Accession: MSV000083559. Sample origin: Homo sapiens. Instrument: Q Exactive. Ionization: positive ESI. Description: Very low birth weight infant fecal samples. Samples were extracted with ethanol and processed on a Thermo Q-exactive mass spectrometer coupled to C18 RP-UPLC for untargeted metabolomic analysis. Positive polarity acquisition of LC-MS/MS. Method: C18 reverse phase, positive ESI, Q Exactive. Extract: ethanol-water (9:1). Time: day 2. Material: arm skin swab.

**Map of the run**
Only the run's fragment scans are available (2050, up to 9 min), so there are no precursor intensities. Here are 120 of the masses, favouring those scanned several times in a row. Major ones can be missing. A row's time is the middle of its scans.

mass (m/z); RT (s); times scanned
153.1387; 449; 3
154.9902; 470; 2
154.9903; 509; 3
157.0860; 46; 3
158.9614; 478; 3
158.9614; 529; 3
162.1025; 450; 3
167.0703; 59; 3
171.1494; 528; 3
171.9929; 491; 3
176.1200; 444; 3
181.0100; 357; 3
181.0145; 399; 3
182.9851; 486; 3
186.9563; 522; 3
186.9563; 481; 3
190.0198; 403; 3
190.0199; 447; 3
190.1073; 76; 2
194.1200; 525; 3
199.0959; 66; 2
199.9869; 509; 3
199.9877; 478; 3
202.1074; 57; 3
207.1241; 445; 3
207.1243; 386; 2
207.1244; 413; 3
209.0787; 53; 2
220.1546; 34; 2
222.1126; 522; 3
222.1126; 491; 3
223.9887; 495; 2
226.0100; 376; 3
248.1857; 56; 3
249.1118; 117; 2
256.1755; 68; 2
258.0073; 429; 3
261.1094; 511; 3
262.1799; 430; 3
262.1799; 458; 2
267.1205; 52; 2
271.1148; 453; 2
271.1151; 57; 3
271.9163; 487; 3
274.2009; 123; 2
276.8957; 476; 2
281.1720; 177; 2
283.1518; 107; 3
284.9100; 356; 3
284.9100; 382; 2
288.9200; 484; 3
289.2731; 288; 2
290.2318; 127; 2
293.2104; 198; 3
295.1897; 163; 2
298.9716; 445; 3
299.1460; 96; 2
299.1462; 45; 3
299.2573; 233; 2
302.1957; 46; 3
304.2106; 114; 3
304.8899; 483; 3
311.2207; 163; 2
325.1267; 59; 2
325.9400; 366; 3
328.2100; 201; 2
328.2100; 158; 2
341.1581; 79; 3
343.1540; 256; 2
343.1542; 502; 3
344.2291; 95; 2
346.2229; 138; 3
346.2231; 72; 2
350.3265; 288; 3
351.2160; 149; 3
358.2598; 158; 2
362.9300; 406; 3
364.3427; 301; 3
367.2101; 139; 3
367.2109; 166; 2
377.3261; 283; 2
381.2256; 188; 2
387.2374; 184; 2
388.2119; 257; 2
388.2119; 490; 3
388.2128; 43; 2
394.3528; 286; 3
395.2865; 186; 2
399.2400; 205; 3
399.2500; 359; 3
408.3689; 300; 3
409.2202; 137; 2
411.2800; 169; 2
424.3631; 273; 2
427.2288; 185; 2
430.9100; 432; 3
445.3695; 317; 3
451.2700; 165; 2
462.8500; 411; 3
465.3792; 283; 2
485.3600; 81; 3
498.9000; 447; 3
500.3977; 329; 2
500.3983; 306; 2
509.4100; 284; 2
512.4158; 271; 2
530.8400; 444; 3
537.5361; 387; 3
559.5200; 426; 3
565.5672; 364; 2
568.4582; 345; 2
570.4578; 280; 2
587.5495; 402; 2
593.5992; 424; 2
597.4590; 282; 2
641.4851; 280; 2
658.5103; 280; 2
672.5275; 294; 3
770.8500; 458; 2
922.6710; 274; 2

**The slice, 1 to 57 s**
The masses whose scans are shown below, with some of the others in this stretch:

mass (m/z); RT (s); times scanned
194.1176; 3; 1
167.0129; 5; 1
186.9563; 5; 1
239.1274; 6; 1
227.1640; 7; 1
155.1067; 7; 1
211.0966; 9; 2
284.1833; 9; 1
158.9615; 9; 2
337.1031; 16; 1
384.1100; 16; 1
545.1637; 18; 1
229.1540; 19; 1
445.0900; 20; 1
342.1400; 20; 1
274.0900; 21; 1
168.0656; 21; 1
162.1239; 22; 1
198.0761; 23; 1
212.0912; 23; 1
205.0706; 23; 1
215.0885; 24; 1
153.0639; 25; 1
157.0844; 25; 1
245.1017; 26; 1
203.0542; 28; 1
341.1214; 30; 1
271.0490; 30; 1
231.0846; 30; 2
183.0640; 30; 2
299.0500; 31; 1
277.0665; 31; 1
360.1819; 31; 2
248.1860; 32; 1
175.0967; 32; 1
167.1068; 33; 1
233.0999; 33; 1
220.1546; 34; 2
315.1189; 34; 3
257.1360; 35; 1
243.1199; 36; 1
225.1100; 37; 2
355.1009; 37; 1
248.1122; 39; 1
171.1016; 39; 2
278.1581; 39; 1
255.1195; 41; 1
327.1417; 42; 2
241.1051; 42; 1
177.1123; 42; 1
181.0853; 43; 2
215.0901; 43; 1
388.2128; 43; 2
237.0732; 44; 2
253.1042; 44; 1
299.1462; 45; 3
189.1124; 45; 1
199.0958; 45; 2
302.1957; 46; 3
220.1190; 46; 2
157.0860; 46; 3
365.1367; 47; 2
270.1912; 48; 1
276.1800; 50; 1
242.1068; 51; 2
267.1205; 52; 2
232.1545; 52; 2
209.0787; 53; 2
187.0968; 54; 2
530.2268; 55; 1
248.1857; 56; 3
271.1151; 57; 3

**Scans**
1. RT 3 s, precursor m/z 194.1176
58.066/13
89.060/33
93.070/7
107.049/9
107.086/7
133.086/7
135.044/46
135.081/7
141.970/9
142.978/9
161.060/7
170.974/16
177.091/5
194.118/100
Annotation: Ion C11H16NO2+, likely [M+H]+ of C11H15NO2; structure open. Estimated probability 0.94.
Annotated peaks: 58.066 C3H8N+; 93.070 C7H9+; 107.049 C7H7O+ (loss of C4H9NO); 107.086 C8H11+ (loss of C3H5NO2); 135.044 C8H7O2+ (loss of C3H9N); 135.081 C9H11O+ (loss of C2H5NO); 177.091 C11H13O2+ (loss of NH3); 194.118 C11H16NO2+ (precursor)
Possible structures for C11H15NO2 [M+H]+ (probability): CNC(C)Cc1cccc(C(=O)O)c1 (in silico), p=0.11; 4-[2-(methylamino)propyl]benzoic acid, CNC(C)Cc1ccc(C(=O)O)cc1, p=0.07; other, p=0.82

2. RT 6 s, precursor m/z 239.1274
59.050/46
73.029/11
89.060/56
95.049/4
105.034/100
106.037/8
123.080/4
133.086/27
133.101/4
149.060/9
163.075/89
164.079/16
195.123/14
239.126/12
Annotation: Ion C13H19O4+, likely [M+H]+ of C13H18O4; structure open. Estimated probability 0.94.
Annotated peaks: 59.050 C3H7O+; 73.029 C3H5O2+; 89.060 C4H9O2+; 95.049 C6H7O+; 105.034 C7H5O+; 133.086 C6H13O3+; 133.101 C10H13+; 149.060 C9H9O2+ (loss of C4H10O2); 163.075 C10H11O2+ (loss of C3H8O2); 239.126 C13H19O4+ (precursor)
Possible structures for C13H18O4 [M+H]+ (probability): 2-[2-(2-methoxyethoxy)ethoxy]-1-phenylethanone, COCCOCCOCC(=O)c1ccccc1, p=0.14; 1-(2-hydroxypropoxy)propan-2-yl benzoate, CC(O)COCC(C)OC(=O)c1ccccc1, p=0.09; other, p=0.77

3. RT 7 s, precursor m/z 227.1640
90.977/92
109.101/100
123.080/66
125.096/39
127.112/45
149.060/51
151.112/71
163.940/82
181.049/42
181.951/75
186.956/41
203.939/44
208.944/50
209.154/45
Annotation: Ion C13H23O3+, likely [M+H]+ of C13H22O3; structure open. Estimated probability 0.92.
Annotated peaks: 109.101 C8H13+; 127.112 C8H15O+; 151.112 C10H15O+ (loss of C3H8O2); 209.154 C13H21O2+ (loss of H2O)

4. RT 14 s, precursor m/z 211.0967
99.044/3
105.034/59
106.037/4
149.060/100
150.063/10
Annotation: Tentatively 2-(2-Hydroxyethoxy)ethyl benzoate, O=C(OCCOCCO)c1ccccc1 or a related isomer (C11H14O4, [M+H]+). Estimated probability 0.52. Class: Benzene and substituted derivatives.
Annotated peaks: 105.034 C7H5O+; 149.060 C9H9O2+ (loss of C2H6O2)
Possible structures for C11H14O4 [M+H]+ (probability): 2-(2-Hydroxyethoxy)ethyl benzoate, O=C(OCCOCCO)c1ccccc1, p=0.44; other, p=0.56

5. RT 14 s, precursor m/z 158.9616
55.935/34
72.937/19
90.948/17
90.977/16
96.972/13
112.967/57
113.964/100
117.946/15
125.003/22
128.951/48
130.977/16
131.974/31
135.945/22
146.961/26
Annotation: Likely salt cluster ion. Estimated probability 0.80.

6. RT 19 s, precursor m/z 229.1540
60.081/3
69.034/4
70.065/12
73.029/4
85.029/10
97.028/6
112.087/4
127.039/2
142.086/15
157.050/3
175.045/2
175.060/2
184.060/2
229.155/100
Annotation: Composition C11H21N2O3+; not identified further. Estimated probability 0.93.
Annotated peaks: 60.081 C3H10N+; 69.034 C4H5O+; 70.065 C4H8N+; 73.029 C3H5O2+; 85.029 C4H5O2+; 97.028 C5H5O2+; 127.039 C6H7O3+; 142.086 C7H12NO2+ (loss of C4H9NO); 229.155 C11H21N2O3+ (precursor)

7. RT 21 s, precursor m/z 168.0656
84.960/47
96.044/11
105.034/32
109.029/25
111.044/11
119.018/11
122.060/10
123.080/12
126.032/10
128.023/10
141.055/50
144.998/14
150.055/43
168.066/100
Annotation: Composition C8H10NO3+; not identified further. Estimated probability 0.99.
Annotated peaks: 96.044 C5H6NO+ (loss of C3H4O2); 105.034 C7H5O+ (loss of CH5NO2); 109.029 C6H5O2+ (loss of C2H5NO); 111.044 C6H7O2+ (loss of C2H3NO); 122.060 C7H8NO+ (loss of CH2O2); 126.032 C6H6O3+•; 141.055 C7H9O3+ (loss of HCN); 150.055 C8H8NO2+ (loss of H2O); 168.066 C8H10NO3+ (precursor)

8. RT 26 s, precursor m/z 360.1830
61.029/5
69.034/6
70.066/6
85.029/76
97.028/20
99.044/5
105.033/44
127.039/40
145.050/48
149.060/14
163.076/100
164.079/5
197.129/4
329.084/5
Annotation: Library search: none. Formula: undetermined. By mass alone: 85.029 C4H5O2+, 70.066 C4H8N+, 69.034 C4H5O+.

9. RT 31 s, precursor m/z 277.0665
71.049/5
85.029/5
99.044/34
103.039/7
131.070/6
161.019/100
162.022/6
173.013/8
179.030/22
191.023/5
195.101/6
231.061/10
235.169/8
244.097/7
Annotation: Formula only (level 4): C9H12N2O8, [M+H]+.
Annotated peaks: 71.049 C4H7O+; 85.029 C4H5O2+; 99.044 C5H7O2+; 103.039 C4H7O3+; 131.070 C6H11O3+; 161.019 C4H5N2O5+; 179.030 C4H7N2O6+ (loss of C5H6O2); 231.061 C8H11N2O6+ (loss of CH2O2)

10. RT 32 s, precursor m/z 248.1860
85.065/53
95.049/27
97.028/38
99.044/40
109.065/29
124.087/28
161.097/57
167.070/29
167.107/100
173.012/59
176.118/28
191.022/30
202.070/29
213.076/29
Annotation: Tentative composition C12H26NO4+. Estimated probability 0.58.
Annotated peaks: 85.065 C5H9O+; 95.049 C6H7O+; 97.028 C5H5O2+; 99.044 C5H7O2+; 109.065 C7H9O+; 167.107 C10H15O2+

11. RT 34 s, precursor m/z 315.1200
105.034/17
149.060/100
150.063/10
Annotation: Likely Diethylene glycol dibenzoate, O=C(OCCOCCOC(=O)c1ccccc1)c1ccccc1 (C18H18O5, [M+H]+). Estimated probability 0.84.
Annotated peaks: 105.034 C7H5O+ benzoyl; 149.060 C9H9O2+
Possible structures for C18H18O5 [M+H]+ (probability): Diethylene glycol dibenzoate, O=C(OCCOCCOC(=O)c1ccccc1)c1ccccc1, p=0.84; other, p=0.16

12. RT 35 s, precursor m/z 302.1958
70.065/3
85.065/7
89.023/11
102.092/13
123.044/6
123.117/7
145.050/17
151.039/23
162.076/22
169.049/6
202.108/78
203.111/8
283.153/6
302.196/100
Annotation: Tentative composition C15H28NO5+. Estimated probability 0.56.
Annotated peaks: 70.065 C4H8N+; 85.065 C5H9O+; 89.023 C3H5O3+; 102.092 C5H12NO+; 123.044 C7H7O2+; 123.117 C9H15+; 145.050 C6H9O4+; 151.039 C8H7O3+; 162.076 C6H12NO4+; 202.108 C9H16NO4+; 302.196 C15H28NO5+ (precursor)
Possible structures for C15H27NO5 [M+H]+ (probability): CC1(C)CC(O)CC(C)(C)N1CCOC(=O)CCC(=O)O, p=0.22; CC1(C)CC(O)CC(C)(C)N1CCOC(=O)CCOC=O, p=0.08; other, p=0.70

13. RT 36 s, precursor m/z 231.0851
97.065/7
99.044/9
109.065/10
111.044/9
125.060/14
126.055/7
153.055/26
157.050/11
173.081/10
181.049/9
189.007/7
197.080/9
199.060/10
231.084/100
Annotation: Tentative composition C8H16NaO6+. A better scan would help confirm this. Estimated probability 0.67.
Annotated peaks: 97.065 C6H9O+; 99.044 C5H7O2+; 109.065 C7H9O+; 111.044 C6H7O2+; 125.060 C7H9O2+; 153.055 C8H9O3+; 157.050 C7H9O4+; 173.081 C8H13O4+; 231.084 C8H16NaO6+ (precursor)

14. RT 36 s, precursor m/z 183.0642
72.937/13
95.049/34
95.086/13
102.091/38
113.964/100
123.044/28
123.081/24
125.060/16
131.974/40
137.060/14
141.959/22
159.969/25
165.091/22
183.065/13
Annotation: Ion C9H11O4+, likely [M+H]+ of C9H10O4; structure open. Some main peaks are unassigned, so the spectrum may be mixed.

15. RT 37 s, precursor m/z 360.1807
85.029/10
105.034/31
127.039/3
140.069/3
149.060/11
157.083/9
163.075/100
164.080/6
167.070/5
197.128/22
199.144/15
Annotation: Tentatively Di(propylene glycol) dibenzoate, CC(COCC(C)OC(=O)c1ccccc1)OC(=O)c1ccccc1 or a related isomer (C20H22O5, [M+NH4]+). Estimated probability 0.60.
Annotated peaks: 85.029 C4H5O2+; 105.034 C7H5O+; 149.060 C9H9O2+; 163.075 C10H11O2+; 167.070 C9H11O3+
Possible structures for C20H22O5 [M+NH4]+ (probability): Di(propylene glycol) dibenzoate, CC(COCC(C)OC(=O)c1ccccc1)OC(=O)c1ccccc1, p=0.33; 2-(2-benzoyloxypropoxy)propyl benzoate, CC(COC(=O)c1ccccc1)OCC(C)OC(=O)c1ccccc1, p=0.11; 3-(3-benzoyloxypropoxy)propyl benzoate, O=C(OCCCOCCCOC(=O)c1ccccc1)c1ccccc1, p=0.08; 2-(1-benzoyloxypropan-2-yloxy)propyl benzoate, CC(COC(=O)c1ccccc1)OC(C)COC(=O)c1ccccc1, p=0.06; other, p=0.42

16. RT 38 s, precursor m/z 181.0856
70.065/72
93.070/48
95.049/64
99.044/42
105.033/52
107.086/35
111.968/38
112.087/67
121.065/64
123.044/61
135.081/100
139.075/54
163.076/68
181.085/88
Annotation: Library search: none. Formula: undetermined. Mass differences fit H2O to 163.076, C2H2O to 139.075, CH2O2 to 135.081, C2H4O2 to 121.065. By mass alone: 107.086 C8H11+, 93.070 C7H9+, 70.065 C4H8N+. Possible markers: 70.065 (proline immonium).

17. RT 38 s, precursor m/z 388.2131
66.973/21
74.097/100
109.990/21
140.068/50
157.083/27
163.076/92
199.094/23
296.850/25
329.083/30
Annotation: Tentative composition C22H30NO5+. A better scan would help confirm this.

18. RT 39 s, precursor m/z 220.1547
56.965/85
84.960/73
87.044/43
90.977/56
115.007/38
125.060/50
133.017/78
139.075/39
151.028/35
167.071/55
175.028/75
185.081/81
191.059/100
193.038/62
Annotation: Tentative composition C10H22NO4+. A better scan would help confirm this. Some main peaks are unassigned, so the spectrum may be mixed.

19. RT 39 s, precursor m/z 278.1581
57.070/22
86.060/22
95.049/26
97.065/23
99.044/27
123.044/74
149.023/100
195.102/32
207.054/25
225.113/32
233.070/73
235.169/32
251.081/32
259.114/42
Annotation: Tentative composition C12H24NO6+. Estimated probability 0.81.
Annotated peaks: 57.070 C4H9+; 95.049 C6H7O+; 97.065 C6H9O+; 99.044 C5H7O2+; 123.044 C7H7O2+; 149.023 C8H5O3+; 195.102 C11H15O3+; 225.113 C12H17O4+ (loss of 2 H2O + NH3)

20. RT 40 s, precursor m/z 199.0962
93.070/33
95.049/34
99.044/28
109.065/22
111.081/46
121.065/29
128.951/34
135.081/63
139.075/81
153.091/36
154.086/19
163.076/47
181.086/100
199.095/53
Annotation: Composition C10H15O4+; not identified further. A better scan would help confirm this. Estimated probability 0.97.
Annotated peaks: 93.070 C7H9+; 95.049 C6H7O+; 99.044 C5H7O2+; 109.065 C7H9O+ (loss of C3H6O3); 111.081 C7H11O+ (loss of C3H4O3); 121.065 C8H9O+ (loss of C2H6O3); 135.081 C9H11O+ (loss of CH2O2 + H2O); 139.075 C8H11O2+ (loss of C2H4O2); 153.091 C9H13O2+ (loss of CH2O2); 163.076 C10H11O2+ (loss of 2 H2O); 181.086 C10H13O3+ (loss of H2O); 199.095 C10H15O4+ (precursor)

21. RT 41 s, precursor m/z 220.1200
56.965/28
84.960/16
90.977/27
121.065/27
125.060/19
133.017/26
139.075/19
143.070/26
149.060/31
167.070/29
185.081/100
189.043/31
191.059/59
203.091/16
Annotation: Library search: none. Formula: undetermined.

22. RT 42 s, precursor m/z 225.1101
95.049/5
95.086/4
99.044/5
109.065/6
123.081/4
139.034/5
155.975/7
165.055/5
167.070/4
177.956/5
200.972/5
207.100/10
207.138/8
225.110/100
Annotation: Ion C10H18NaO4+, likely [M+Na]+ of C10H18O4; structure open. A better scan would help confirm this. Estimated probability 0.76.
Annotated peaks: 95.049 C6H7O+; 95.086 C7H11+; 99.044 C5H7O2+; 109.065 C7H9O+; 207.100 C10H16NaO3+ (loss of H2O); 225.110 C10H18NaO4+ (precursor)

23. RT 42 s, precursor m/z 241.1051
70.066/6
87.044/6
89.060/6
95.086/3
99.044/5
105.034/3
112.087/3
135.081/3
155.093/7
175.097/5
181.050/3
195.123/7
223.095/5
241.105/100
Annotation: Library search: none. Formula: undetermined. Mass differences fit H2O to 223.095. By mass alone: 95.086 C7H11+, 89.060 C4H9O2+, 87.044 C4H7O2+, 70.066 C4H8N+. Possible markers: 89.060 (polyethylene glycol unit), 70.066 (proline immonium).

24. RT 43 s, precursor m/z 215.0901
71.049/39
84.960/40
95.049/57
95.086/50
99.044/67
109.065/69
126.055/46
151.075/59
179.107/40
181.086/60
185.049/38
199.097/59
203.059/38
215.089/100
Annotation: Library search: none. Ranked ion formulas (unconfirmed): C10H15O5+ 0.63. If right, neutral C10H14O5, [M+H]+. Assuming C10H15O5+: peaks explained: 151.075 C9H11O2+, 109.065 C7H9O+, 99.044 C5H7O2+, 95.086 C7H11+, 95.049 C6H7O+, 71.049 C4H7O+. Mass differences fit CH2O2 + H2O to 151.075.

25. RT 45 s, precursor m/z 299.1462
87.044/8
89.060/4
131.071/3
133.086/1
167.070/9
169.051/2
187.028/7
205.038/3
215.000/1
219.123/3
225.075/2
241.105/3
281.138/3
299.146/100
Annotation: Tentative composition C13H24NaO6+. A better scan would help confirm this. Estimated probability 0.81.
Annotated peaks: 87.044 C4H7O2+; 89.060 C4H9O2+; 131.071 C6H11O3+; 133.086 C6H13O3+; 219.123 C10H19O5+ (loss of C3H5NaO); 241.105 C10H18NaO5+ (loss of C3H6O); 281.138 C13H22NaO5+ (loss of H2O); 299.146 C13H24NaO6+ (precursor)

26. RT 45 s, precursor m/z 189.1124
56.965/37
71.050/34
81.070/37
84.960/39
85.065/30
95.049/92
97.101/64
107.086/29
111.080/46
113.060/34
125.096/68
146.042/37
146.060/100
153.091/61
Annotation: Ion C9H17O4+, likely [M+H]+ of C9H16O4; structure open. Estimated probability 0.88.
Annotated peaks: 71.050 C4H7O+; 81.070 C6H9+; 85.065 C5H9O+; 95.049 C6H7O+; 97.101 C7H13+ (loss of C2H4O4); 107.086 C8H11+; 111.080 C7H11O+ (loss of C2H6O3); 113.060 C6H9O2+ (loss of C3H8O2); 153.091 C9H13O2+ (loss of 2 H2O)

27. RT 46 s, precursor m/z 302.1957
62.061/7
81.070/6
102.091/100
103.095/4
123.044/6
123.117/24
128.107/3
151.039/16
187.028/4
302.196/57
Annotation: Likely CC1(C)CC(OC(=O)CCC(=O)O)CC(C)(C)N1CCO (C15H27NO5, [M+H]+). Estimated probability 0.71.
Annotated peaks: 62.061 C2H8NO+; 81.070 C6H9+; 102.091 C5H12NO+; 123.044 C7H7O2+; 123.117 C9H15+; 151.039 C8H7O3+; 302.196 C15H28NO5+ (precursor)
Possible structures for C15H27NO5 [M+H]+ (probability): CC1(C)CC(OC(=O)CCC(=O)O)CC(C)(C)N1CCO, p=0.71; other, p=0.29

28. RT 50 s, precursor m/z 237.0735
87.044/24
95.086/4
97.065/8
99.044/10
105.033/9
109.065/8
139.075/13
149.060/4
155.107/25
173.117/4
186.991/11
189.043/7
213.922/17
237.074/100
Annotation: Ion C10H14NaO5+, likely [M+Na]+ of C10H14O5; structure open. A better scan would help confirm this. Estimated probability 0.73.
Annotated peaks: 87.044 C4H7O2+; 95.086 C7H11+; 97.065 C6H9O+; 99.044 C5H7O2+; 105.033 C7H5O+; 109.065 C7H9O+; 139.075 C8H11O2+ (loss of C2H3NaO3); 149.060 C9H9O2+; 237.074 C10H14NaO5+ (precursor)

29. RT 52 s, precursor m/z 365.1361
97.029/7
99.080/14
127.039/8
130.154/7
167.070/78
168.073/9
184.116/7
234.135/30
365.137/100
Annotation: Tentative composition C20H22NaO5+. A better scan would help confirm this. Estimated probability 0.66.
Annotated peaks: 97.029 C5H5O2+; 99.080 C6H11O+; 127.039 C6H7O3+; 167.070 C9H11O3+; 365.137 C20H22NaO5+ (precursor)

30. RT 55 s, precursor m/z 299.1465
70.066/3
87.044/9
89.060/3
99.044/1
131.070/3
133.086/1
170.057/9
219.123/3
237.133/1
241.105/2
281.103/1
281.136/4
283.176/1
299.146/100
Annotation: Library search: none. Formula: undetermined. Mass differences fit H2O to 281.136. By mass alone: 89.060 C4H9O2+, 87.044 C4H7O2+, 70.066 C4H8N+. Possible markers: 89.060 (polyethylene glycol unit), 70.066 (proline immonium).

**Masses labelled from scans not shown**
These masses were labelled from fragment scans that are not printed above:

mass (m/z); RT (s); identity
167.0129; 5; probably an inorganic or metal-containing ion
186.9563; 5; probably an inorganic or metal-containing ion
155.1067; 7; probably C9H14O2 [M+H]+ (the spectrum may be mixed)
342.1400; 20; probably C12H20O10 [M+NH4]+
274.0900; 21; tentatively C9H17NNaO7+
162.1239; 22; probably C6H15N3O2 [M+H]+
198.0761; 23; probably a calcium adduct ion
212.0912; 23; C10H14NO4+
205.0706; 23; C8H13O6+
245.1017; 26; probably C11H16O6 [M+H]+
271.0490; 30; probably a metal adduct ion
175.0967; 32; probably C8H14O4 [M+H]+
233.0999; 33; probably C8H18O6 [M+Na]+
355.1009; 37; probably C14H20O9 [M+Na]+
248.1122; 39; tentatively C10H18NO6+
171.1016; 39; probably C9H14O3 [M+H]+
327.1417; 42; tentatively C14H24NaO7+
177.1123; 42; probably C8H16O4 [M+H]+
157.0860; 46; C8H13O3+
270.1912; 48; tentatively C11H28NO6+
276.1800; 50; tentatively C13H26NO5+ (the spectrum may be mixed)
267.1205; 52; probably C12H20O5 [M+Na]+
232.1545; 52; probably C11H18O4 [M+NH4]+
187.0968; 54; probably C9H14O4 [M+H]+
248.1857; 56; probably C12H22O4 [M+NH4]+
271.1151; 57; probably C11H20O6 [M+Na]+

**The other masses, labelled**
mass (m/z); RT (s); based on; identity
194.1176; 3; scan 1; probably C11H15NO2 [M+H]+
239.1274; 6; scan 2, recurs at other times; probably C13H18O4 [M+H]+ (perhaps background, or a peak's tail)
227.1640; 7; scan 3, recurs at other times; probably C13H22O3 [M+H]+ (perhaps background, or a peak's tail)
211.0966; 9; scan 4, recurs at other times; tentatively 2-(2-Hydroxyethoxy)ethyl benzoate or an isomer, C11H14O4 [M+H]+, usually a lab contaminant (perhaps background, or a peak's tail)
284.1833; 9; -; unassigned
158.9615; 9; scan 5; probably a salt cluster ion
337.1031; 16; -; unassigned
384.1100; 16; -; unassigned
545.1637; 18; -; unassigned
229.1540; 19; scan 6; C11H21N2O3+
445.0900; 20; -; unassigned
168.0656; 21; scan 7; C8H10NO3+
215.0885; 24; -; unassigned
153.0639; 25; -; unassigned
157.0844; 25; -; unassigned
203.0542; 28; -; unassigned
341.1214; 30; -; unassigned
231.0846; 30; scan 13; tentatively C8H16NaO6+
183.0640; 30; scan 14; probably C9H10O4 [M+H]+ (the spectrum may be mixed)
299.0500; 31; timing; probably [M+Na]+ of the molecule that gives 277.0665 (C9H12N2O8)
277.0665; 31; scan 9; probably C9H12N2O8 [M+H]+
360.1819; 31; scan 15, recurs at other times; tentatively Di(propylene glycol) dibenzoate or an isomer, C20H22O5 [M+NH4]+, usually a lab contaminant (perhaps background, or a peak's tail)
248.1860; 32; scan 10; tentatively C12H26NO4+
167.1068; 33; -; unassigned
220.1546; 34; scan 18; tentatively C10H22NO4+ (the spectrum may be mixed)
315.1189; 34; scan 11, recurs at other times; likely Diethylene glycol dibenzoate, C18H18O5 [M+H]+, usually a lab contaminant (perhaps background, or a peak's tail)
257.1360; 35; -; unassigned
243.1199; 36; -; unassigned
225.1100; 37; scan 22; probably C10H18O4 [M+Na]+
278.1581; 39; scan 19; tentatively C12H24NO6+
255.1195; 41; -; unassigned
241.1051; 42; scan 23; unassigned
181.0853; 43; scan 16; unassigned
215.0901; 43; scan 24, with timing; probably [M+H]+ of the molecule that gives 237.0732 (C10H14O5)
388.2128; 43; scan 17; tentatively C22H30NO5+
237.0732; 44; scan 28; probably C10H14O5 [M+Na]+
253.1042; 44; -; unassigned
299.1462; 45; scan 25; tentatively C13H24NaO6+
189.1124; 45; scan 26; probably C9H16O4 [M+H]+
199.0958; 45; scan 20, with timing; probably C10H15O4+, though it may just be [M+Na]+ of the molecule that gives 177.1123 (C8H16O4)
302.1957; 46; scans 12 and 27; likely CC1(C)CC(OC(=O)CCC(=O)O)CC(C)(C)N1CCO, C15H27NO5 [M+H]+, usually a lab contaminant
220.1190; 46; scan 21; unassigned
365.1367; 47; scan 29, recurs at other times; tentatively C20H22NaO5+ (perhaps background, or a peak's tail)
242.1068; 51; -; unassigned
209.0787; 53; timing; probably [M+Na]+ of the molecule that gives 187.0968 (C9H14O4)
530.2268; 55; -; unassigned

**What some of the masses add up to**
- At 31 s, 2 masses probably come from one molecule, C9H12N2O8: 277.0665 [M+H]+ and 299.0500 [M+Na]+.
- At 44 s, 2 masses probably come from one molecule, C10H14O5: 237.0732 [M+Na]+ and 215.0901 [M+H]+.
- At 54 s, 2 masses probably come from one molecule, C9H14O4: 187.0968 [M+H]+ and 209.0787 [M+Na]+.